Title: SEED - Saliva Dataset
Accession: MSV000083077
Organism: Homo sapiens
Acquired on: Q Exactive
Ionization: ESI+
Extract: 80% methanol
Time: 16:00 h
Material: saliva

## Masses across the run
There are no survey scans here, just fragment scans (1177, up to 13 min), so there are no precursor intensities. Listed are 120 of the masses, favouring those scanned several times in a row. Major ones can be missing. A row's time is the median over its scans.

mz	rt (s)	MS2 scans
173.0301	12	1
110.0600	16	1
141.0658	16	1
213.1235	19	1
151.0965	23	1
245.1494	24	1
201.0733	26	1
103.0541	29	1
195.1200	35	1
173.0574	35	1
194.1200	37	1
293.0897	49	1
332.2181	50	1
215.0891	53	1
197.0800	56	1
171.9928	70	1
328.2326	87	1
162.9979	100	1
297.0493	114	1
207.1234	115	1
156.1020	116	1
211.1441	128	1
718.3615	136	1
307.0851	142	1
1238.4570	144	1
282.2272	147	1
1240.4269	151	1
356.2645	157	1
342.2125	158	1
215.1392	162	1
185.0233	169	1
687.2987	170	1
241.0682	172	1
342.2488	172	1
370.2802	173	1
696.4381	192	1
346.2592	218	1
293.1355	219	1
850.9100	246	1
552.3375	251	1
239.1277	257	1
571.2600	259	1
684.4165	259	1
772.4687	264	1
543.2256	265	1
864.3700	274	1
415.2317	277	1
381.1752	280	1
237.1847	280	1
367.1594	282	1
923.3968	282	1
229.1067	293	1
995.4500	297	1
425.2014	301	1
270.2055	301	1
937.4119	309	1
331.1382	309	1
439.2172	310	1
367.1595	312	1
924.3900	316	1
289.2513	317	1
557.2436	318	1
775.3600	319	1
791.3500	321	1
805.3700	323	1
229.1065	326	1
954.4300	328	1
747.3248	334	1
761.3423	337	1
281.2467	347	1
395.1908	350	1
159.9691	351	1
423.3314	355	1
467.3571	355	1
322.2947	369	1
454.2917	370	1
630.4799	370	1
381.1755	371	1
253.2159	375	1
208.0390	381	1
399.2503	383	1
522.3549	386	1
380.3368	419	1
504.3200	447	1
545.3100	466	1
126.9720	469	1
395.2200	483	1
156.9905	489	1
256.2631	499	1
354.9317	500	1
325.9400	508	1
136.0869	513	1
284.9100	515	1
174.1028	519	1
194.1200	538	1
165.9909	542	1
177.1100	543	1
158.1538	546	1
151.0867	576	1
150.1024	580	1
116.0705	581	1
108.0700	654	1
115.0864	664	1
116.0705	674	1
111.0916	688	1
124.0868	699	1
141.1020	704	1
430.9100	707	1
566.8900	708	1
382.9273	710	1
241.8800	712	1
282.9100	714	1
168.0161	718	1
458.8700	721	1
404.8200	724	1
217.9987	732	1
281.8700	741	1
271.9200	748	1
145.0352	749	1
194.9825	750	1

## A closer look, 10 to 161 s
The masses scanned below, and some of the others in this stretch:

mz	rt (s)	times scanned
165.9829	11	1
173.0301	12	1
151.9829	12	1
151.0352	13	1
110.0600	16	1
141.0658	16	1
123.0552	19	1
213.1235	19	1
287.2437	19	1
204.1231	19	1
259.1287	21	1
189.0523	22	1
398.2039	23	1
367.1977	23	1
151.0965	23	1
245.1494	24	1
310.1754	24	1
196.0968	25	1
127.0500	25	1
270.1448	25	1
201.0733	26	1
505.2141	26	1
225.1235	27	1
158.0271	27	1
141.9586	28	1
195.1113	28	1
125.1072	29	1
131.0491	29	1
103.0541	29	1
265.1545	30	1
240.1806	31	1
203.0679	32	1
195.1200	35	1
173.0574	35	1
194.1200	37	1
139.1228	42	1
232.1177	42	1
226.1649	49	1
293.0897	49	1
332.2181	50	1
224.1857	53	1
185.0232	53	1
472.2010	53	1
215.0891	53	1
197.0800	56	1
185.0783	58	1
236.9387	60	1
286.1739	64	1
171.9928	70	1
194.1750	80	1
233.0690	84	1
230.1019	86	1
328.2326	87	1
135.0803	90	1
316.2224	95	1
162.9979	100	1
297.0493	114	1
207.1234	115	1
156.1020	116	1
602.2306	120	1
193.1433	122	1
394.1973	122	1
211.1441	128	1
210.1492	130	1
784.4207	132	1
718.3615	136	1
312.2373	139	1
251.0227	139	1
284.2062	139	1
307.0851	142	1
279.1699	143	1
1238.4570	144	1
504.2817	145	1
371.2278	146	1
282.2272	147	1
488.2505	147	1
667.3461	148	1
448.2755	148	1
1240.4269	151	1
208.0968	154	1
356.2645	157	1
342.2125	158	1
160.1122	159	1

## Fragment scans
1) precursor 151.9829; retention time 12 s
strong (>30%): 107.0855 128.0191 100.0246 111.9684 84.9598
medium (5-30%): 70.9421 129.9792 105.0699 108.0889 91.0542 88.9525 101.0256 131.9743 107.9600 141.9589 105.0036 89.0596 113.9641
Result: No confident formula. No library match.

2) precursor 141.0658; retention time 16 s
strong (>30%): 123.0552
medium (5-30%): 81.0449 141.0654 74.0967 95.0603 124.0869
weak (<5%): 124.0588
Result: Tentatively imidazole propionate, O=C(O)CCc1c[nH]cn1 (C6H8N2O2, [M+H]+). Class: Azoles.
Fragment ions:
  81.0449 = C4H5N2+
  95.0603 = C5H7N2+
  123.0552 = C6H7N2O+
  141.0654 = C6H9N2O2+ precursor
Possible structures for C6H8N2O2 [M+H]+ (probability):
  0.52 imidazole propionate, O=C(O)CCc1c[nH]cn1
  0.05 2-(1,2-dihydropyrazin-2-yl)acetic acid, O=C(O)CC1C=NC=CN1
  0.43 something else

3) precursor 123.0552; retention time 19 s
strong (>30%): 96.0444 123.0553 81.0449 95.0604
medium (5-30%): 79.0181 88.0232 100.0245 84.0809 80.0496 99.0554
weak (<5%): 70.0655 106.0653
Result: Comes out with scan 2, and together they fit one molecule, C6H8N2O2, as [M+H]+ there and [M+H-H2O]+ here. The ion is then C6H7N2O+.
Fragment ions:
  79.0181 = C5H3O+
  80.0496 = C5H6N+
  81.0449 = C4H5N2+
  95.0604 = C5H7N2+
  96.0444 = C5H6NO+
  123.0553 = C6H7N2O+ precursor

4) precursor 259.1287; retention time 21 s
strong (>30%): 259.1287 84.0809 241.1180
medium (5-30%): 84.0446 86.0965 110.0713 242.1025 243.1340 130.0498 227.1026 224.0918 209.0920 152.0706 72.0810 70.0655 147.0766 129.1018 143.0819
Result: Ion C11H19N2O5+, likely [M+H]+ of C11H18N2O5; structure open. Class: Carboxylic acids and derivatives.
Fragment ions:
  70.0655 = C4H8N+
  72.0810 = C4H10N+
  84.0446 = C4H6NO+
  84.0809 = C5H10N+
  86.0965 = C5H12N+
  129.1018 = C6H13N2O+
  130.0498 = C5H8NO3+
  143.0819 = C6H11N2O2+
  147.0766 = C5H11N2O3+
  152.0706 = C8H10NO2+
  209.0920 = C10H13N2O3+
  224.0918 = C11H14NO4+
  227.1026 = C10H15N2O4+
  241.1180 = C11H17N2O4+
  242.1025 = C11H16NO5+
  259.1287 = C11H19N2O5+ precursor

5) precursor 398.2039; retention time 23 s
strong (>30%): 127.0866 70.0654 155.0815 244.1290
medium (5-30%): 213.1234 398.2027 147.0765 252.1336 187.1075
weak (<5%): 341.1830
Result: Ion C17H28N5O6+, likely [M+H]+ of C17H27N5O6; structure open. Class: Polypeptides.
Fragment ions:
  70.0654 = C4H8N+
  127.0866 = C6H11N2O+
  147.0765 = C5H11N2O3+
  155.0815 = C7H11N2O2+
  187.1075 = C8H15N2O3+
  213.1234 = C10H17N2O3+
  244.1290 = C10H18N3O4+
  252.1336 = C12H18N3O3+
  341.1830 = C15H25N4O5+
  398.2027 = C17H28N5O6+ precursor
Possible structures for C17H27N5O6 [M+H]+ (probability):
  0.22 NCC(=O)N1CCCC1C(=O)N1CCCC1C(=O)NC(CCC(N)=O)C(=O)O (in silico)
  0.78 something else

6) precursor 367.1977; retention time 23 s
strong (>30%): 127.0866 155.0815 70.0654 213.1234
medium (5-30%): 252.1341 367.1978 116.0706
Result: [M+H]+ of C17H26N4O5; a weak lead is NCC(=O)N1CCCC1C(=O)N1CCCC1C(=O)N1CCCC1C(=O)O or something close to it. Class: Polypeptides.
Fragment ions:
  70.0654 = C4H8N+
  116.0706 = C5H10NO2+
  127.0866 = C6H11N2O+
  155.0815 = C7H11N2O2+
  213.1234 = C10H17N2O3+
  252.1341 = C12H18N3O3+
  367.1978 = C17H27N4O5+ precursor

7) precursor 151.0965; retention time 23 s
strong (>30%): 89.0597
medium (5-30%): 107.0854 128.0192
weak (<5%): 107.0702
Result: [M+H]+ of C6H14O4; a weak lead is Triethylene glycol, OCCOCCOCCO or something close to it. Class: Organooxygen compounds.
Fragment ions:
  89.0597 = C4H9O2+
  107.0702 = C4H11O3+
Possible structures for C6H14O4 [M+H]+ (probability):
  0.46 Triethylene glycol, OCCOCCOCCO
  0.54 something else

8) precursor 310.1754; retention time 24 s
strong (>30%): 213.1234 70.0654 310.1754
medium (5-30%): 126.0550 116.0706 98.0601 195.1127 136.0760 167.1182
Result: [M+H]+ of C15H23N3O4; probably Pro-Pro-Pro, O=C(O)C1CCCN1C(=O)C1CCCN1C(=O)C1CCCN1 or a near isomer. Class: Polypeptides.
Fragment ions:
  70.0654 = C4H8N+
  98.0601 = C5H8NO+
  116.0706 = C5H10NO2+
  126.0550 = C6H8NO2+
  136.0760 = C8H10NO+
  167.1182 = C9H15N2O+
  195.1127 = C10H15N2O2+
  213.1234 = C10H17N2O3+
  310.1754 = C15H24N3O4+ precursor

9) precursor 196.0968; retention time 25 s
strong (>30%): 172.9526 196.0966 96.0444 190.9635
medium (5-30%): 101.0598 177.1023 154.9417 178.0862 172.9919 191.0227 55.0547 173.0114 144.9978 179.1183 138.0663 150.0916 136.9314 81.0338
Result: Ion formula C10H14NO3+; adduct and structure open.

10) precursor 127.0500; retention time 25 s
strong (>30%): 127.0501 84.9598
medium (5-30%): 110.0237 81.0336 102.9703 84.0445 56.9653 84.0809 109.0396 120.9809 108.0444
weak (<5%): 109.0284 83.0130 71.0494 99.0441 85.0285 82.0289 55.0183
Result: Ion formula C5H7N2O2+; adduct and structure open.

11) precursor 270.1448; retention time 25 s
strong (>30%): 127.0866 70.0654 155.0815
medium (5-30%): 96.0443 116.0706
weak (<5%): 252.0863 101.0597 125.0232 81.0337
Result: [M+H]+ of C12H19N3O4; probably Gly-Pro-Pro, NCC(=O)N1CCCC1C(=O)N1CCCC1C(=O)O or a near isomer. Class: Polypeptides.
Fragment ions:
  70.0654 = C4H8N+
  81.0337 = C5H5O+
  96.0443 = C5H6NO+
  101.0597 = C5H9O2+
  116.0706 = C5H10NO2+
  125.0232 = C6H5O3+
  127.0866 = C6H11N2O+
  155.0815 = C7H11N2O2+

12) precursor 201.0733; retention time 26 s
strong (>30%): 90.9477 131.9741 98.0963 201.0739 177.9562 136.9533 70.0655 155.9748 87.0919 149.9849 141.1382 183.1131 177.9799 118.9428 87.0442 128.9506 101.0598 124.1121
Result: Reads as inorganic or metal-containing ion. A better scan would help confirm this.

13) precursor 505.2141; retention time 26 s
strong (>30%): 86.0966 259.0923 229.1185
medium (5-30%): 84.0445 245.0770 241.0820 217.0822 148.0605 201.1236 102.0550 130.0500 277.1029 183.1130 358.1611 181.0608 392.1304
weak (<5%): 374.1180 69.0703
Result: Ion C20H33N4O11+, likely [M+H]+ of C20H32N4O11; structure open. Class: Polypeptides.
Fragment ions:
  69.0703 = C5H9+
  84.0445 = C4H6NO+
  86.0966 = C5H12N+
  102.0550 = C4H8NO2+
  130.0500 = C5H8NO3+
  148.0605 = C5H10NO4+
  181.0608 = C8H9N2O3+
  183.1130 = C9H15N2O2+
  201.1236 = C9H17N2O3+
  217.0822 = C8H13N2O5+
  229.1185 = C10H17N2O4+
  241.0820 = C10H13N2O5+
  245.0770 = C9H13N2O6+
  259.0923 = C10H15N2O6+
  277.1029 = C10H17N2O7+
  358.1611 = C15H24N3O7+
  374.1180 = C14H20N3O9+
  392.1304 = C14H22N3O10+
Possible structures for C20H32N4O11 [M+H]+ (probability):
  0.15 CCC(C)C(N)C(=O)NC(CC(=O)O)C(=O)NC(CCC(=O)O)C(=O)NC(CCC(=O)O)C(=O)O (in silico)
  0.85 something else

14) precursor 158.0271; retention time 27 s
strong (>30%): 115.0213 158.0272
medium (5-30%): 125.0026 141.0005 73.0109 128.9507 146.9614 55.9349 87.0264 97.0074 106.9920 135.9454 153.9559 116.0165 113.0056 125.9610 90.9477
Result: Ion formula C6H8NO2S+; adduct and structure open.
Fragment ions:
  73.0109 = C3H5S+
  87.0264 = C4H7S+
  113.0056 = C5H5OS+
  115.0213 = C5H7OS+
  116.0165 = C4H6NOS+
  141.0005 = C6H5O2S+
  158.0272 = C6H8NO2S+ precursor

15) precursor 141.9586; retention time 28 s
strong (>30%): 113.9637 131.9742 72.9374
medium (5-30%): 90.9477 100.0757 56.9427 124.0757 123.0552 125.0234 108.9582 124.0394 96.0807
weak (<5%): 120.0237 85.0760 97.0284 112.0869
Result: Reads as inorganic or metal-containing ion.

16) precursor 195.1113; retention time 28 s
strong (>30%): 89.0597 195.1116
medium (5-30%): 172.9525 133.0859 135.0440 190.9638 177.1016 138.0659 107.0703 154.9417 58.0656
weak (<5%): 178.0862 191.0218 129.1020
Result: Losses from the precursor: H2O to 177.1016. Low-mass fragments fit 138.0659 C6H8N3O+, 133.0859 C6H13O3+, 89.0597 C4H9O2+, 58.0656 C3H8N+. No confident formula. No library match.

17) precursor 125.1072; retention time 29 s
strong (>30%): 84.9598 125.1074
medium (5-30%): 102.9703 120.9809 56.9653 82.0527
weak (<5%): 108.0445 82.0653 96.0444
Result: Ion formula C7H13N2+; adduct and structure open. A better scan would help confirm this. Some main peaks are unassigned, so the spectrum may be mixed.

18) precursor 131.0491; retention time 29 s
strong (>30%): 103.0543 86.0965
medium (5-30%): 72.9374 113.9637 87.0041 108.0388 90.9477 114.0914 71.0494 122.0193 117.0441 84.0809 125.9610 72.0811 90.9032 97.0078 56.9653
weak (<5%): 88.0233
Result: Losses from the precursor: CO to 103.0543. Low-mass fragments fit 117.0441 C7H5N2+, 103.0543 C8H7+, 84.0809 C5H10N+. No confident formula. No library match.

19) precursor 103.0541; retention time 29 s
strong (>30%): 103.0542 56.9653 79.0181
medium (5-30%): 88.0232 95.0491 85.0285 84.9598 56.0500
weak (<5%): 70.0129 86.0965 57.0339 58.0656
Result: Ion formula C8H7+; adduct and structure open. A better scan would help confirm this. Some main peaks are unassigned, so the spectrum may be mixed.

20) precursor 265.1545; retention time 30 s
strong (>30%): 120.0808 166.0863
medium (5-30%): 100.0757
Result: [M+H]+ of C14H20N2O3; a weak lead is 2-(5-aminopentanoylamino)-3-phenylpropanoic acid, NCCCCC(=O)NC(Cc1ccccc1)C(=O)O or something close to it. Class: Carboxylic acids and derivatives.
Fragment ions:
  100.0757 = C5H10NO+
  120.0808 = C8H10N+
  166.0863 = C9H12NO2+
Possible structures for C14H20N2O3 [M+H]+ (probability):
  0.24 2-(5-aminopentanoylamino)-3-phenylpropanoic acid, NCCCCC(=O)NC(Cc1ccccc1)C(=O)O
  0.11 2-(4-aminopentanoylamino)-3-phenylpropanoic acid, CC(N)CCC(=O)NC(Cc1ccccc1)C(=O)O
  0.04 2-[(4-amino-2-methylbutanoyl)amino]-3-phenylpropanoic acid, CC(CCN)C(=O)NC(Cc1ccccc1)C(=O)O
  0.61 something else

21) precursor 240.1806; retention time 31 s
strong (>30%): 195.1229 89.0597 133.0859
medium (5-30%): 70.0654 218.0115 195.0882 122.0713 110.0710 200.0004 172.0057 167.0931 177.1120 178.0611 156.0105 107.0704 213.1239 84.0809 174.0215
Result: Ion C10H26NO5+, likely [M+NH4]+ of C10H22O5; structure open. Class: Organooxygen compounds. A better scan would help confirm this.
Fragment ions:
  89.0597 = C4H9O2+
  107.0704 = C4H11O3+
  177.1120 = C8H17O4+
  195.1229 = C8H19O5+
Possible structures for C10H22O5 [M+NH4]+ (probability):
  0.46 3,6,9,12-Tetraoxatetradecan-1-ol, CCOCCOCCOCCOCCO
  0.54 something else

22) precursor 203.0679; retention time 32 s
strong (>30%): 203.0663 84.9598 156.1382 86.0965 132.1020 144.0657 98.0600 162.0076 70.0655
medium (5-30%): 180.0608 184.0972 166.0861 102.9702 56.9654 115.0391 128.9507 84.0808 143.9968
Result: Low-mass fragments fit 144.0657 C6H10NO3+, 115.0391 C5H7O3+, 98.0600 C5H8NO+, 86.0965 C5H12N+, 84.0808 C5H10N+, 70.0655 C4H8N+. No confident formula. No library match.

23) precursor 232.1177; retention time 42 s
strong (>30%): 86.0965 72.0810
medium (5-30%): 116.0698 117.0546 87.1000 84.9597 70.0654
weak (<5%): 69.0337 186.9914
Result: Ion C10H18NO5+, likely [M+H]+ of C10H17NO5; structure open. Class: Carboxylic acids and derivatives.
Fragment ions:
  69.0337 = C4H5O+
  70.0654 = C4H8N+
  72.0810 = C4H10N+
  86.0965 = C5H12N+
  116.0698 = C5H10NO2+
  117.0546 = C5H9O3+

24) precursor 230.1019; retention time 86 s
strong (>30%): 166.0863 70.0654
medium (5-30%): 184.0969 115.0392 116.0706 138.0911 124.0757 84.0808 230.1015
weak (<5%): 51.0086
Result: Ion C10H16NO5+, likely [M+H]+ of C10H15NO5; structure open. Class: Carboxylic acids and derivatives.
Fragment ions:
  70.0654 = C4H8N+
  84.0808 = C5H10N+
  115.0392 = C5H7O3+
  116.0706 = C5H10NO2+
  124.0757 = C7H10NO+
  138.0911 = C8H12NO+
  166.0863 = C9H12NO2+
  184.0969 = C9H14NO3+
  230.1015 = C10H16NO5+ precursor
Possible structures for C10H15NO5 [M+H]+ (probability):
  0.36 1-(4-carboxybutanoyl)pyrrolidine-2-carboxylic acid, O=C(O)CCCC(=O)N1CCCC1C(=O)O
  0.64 something else

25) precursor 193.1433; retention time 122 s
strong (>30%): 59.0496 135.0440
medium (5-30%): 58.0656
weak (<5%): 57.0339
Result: Ion C9H21O4+, likely [M+H]+ of C9H20O4; structure open. Class: Organooxygen compounds.
Fragment ions:
  57.0339 = C3H5O+
  59.0496 = C3H7O+
Possible structures for C9H20O4 [M+H]+ (probability):
  0.34 2-[2-(2-hydroxypropoxy)propoxy]propan-1-ol, CC(O)COC(C)COC(C)CO
  0.28 3-[3-(3-hydroxypropoxy)propoxy]propan-1-ol, OCCCOCCCOCCCO
  0.05 1-[2-(2-hydroxypropoxy)propoxy]propan-2-ol, CC(O)COCC(C)OCC(C)O
  0.33 something else

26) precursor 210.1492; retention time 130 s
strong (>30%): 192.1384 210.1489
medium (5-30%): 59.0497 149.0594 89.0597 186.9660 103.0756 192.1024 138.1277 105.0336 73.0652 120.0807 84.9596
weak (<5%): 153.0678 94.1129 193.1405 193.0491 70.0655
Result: Ion formula C12H20NO2+; adduct and structure open.
Fragment ions:
  59.0497 = C3H7O+
  70.0655 = C4H8N+
  73.0652 = C4H9O+
  103.0756 = C5H11O2+
  105.0336 = C7H5O+
  120.0807 = C8H10N+
  138.1277 = C9H16N+
  192.1384 = C12H18NO+
  210.1489 = C12H20NO2+ precursor

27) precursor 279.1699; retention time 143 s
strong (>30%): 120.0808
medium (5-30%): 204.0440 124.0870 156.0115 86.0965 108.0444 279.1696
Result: Ion C15H23N2O3+, likely [M+H]+ of C15H22N2O3; structure open. Class: Carboxylic acids and derivatives.
Fragment ions:
  86.0965 = C5H12N+
  108.0444 = C6H6NO+
  120.0808 = C8H10N+
  279.1696 = C15H23N2O3+ precursor
Possible structures for C15H22N2O3 [M+H]+ (probability):
  0.06 H-Phe-Leu-OH, CC(C)CC(NC(=O)C(N)Cc1ccccc1)C(=O)O
  0.04 Phenylalanylisoleucine, CCC(C)C(NC(=O)C(N)Cc1ccccc1)C(=O)O
  0.90 something else

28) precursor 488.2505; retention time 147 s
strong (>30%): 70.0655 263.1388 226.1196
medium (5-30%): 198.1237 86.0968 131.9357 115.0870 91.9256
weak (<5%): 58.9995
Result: Ion formula C24H34N5O6+; adduct and structure open. Class: Polypeptides.
Fragment ions:
  70.0655 = C4H8N+
  86.0968 = C5H12N+
  115.0870 = C5H11N2O+
  198.1237 = C9H16N3O2+
  226.1196 = C10H16N3O3+
  263.1388 = C14H19N2O3+

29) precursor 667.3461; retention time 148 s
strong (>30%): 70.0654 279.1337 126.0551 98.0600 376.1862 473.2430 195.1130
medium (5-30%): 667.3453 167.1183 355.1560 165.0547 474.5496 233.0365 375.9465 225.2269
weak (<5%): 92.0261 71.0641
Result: Ion C34H47N6O8+, likely [M+H]+ of C34H46N6O8; structure open.
Fragment ions:
  70.0654 = C4H8N+
  98.0600 = C5H8NO+
  126.0551 = C6H8NO2+
  165.0547 = C9H9O3+
  167.1183 = C9H15N2O+
  195.1130 = C10H15N2O2+
  279.1337 = C14H19N2O4+
  376.1862 = C19H26N3O5+
  473.2430 = C29H33N2O4+
  667.3453 = C34H47N6O8+ precursor
Possible structures for C34H46N6O8 [M+H]+ (probability):
  0.21 O=C(O)C(Cc1ccc(O)cc1)NC(=O)C1CCCN1C(=O)C1CCCN1C(=O)C1CCCN1C(=O)C1CCCN1C(=O)C1CCCN1 (in silico)
  0.79 something else

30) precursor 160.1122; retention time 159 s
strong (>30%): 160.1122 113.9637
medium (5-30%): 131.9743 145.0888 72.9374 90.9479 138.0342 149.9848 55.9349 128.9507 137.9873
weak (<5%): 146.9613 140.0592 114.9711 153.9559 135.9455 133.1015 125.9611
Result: Tentative composition C11H14N+.

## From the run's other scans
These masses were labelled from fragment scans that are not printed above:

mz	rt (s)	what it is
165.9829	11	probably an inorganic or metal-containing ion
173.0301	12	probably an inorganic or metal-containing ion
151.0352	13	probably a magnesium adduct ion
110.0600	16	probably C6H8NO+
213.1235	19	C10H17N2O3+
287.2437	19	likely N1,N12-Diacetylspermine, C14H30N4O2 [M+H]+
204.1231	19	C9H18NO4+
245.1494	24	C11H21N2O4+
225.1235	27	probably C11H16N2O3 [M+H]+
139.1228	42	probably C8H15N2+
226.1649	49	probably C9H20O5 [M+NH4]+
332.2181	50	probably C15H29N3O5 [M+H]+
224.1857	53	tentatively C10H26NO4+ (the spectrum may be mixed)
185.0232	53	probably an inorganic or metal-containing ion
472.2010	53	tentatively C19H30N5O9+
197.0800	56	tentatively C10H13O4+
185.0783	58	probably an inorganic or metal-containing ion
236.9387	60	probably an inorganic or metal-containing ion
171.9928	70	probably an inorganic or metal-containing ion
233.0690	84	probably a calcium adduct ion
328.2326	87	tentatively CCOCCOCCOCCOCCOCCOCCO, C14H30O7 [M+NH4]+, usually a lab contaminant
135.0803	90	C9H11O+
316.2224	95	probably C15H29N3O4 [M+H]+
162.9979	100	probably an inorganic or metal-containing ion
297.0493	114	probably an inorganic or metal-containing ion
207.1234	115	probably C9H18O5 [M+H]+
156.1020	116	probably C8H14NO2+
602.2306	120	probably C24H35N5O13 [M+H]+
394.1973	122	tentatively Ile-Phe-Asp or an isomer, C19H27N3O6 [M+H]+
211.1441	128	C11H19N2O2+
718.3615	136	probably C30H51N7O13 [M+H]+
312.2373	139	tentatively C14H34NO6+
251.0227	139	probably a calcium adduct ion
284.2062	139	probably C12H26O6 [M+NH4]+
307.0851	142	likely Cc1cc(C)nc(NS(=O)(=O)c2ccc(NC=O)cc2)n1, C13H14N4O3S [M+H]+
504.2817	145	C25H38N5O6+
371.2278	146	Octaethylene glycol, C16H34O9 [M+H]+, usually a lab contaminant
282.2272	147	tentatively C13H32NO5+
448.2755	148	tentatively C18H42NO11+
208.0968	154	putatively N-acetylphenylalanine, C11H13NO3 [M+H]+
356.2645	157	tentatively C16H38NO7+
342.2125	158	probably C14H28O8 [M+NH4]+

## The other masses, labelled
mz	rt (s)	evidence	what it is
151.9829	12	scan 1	unknown
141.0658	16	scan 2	tentatively imidazole propionate, C6H8N2O2 [M+H]+
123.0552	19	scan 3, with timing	probably [M+H-H2O]+ of the molecule that gives 141.0658 (tentatively imidazole propionate)
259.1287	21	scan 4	probably C11H18N2O5 [M+H]+
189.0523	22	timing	probably [M+K]+ of the molecule that gives 151.0965 (tentatively Triethylene glycol or an isomer), usually a lab contaminant
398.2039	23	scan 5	probably C17H27N5O6 [M+H]+
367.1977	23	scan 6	tentatively NCC(=O)N1CCCC1C(=O)N1CCCC1C(=O)N1CCCC1C(=O)O or an isomer, C17H26N4O5 [M+H]+
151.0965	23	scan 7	tentatively Triethylene glycol or an isomer, C6H14O4 [M+H]+, usually a lab contaminant
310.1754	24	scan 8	likely Pro-Pro-Pro or an isomer, C15H23N3O4 [M+H]+
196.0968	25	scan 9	probably C10H14NO3+
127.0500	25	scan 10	probably C5H7N2O2+
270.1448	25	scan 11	likely Gly-Pro-Pro or an isomer, C12H19N3O4 [M+H]+
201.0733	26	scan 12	probably an inorganic or metal-containing ion
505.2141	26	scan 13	probably C20H32N4O11 [M+H]+
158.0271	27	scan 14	C6H8NO2S+
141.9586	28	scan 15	probably an inorganic or metal-containing ion
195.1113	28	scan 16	unknown
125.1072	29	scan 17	probably C7H13N2+ (the spectrum may be mixed)
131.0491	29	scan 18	unknown
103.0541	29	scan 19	probably C8H7+ (the spectrum may be mixed)
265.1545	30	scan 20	tentatively 2-(5-aminopentanoylamino)-3-phenylpropanoic acid or an isomer, C14H20N2O3 [M+H]+
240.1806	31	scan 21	probably C10H22O5 [M+NH4]+
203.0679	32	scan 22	unknown
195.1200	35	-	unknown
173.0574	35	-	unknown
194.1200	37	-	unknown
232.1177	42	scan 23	probably C10H17NO5 [M+H]+
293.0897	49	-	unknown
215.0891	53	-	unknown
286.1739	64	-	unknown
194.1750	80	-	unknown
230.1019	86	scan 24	probably C10H15NO5 [M+H]+
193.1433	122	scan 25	probably C9H20O4 [M+H]+
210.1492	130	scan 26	C12H20NO2+
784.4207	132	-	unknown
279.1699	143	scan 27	probably C15H22N2O3 [M+H]+
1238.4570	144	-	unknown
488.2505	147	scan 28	C24H34N5O6+
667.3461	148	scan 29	probably C34H46N6O8 [M+H]+
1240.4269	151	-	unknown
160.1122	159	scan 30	tentatively C11H14N+

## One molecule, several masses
- At 16 s, 2 masses probably come from one molecule, tentatively imidazole propionate (C6H8N2O2): 141.0658 [M+H]+ and 123.0552 [M+H-H2O]+.
- At 23 s, 2 masses probably come from one molecule, tentatively Triethylene glycol or an isomer (C6H14O4), usually a lab contaminant: 151.0965 [M+H]+ and 189.0523 [M+K]+.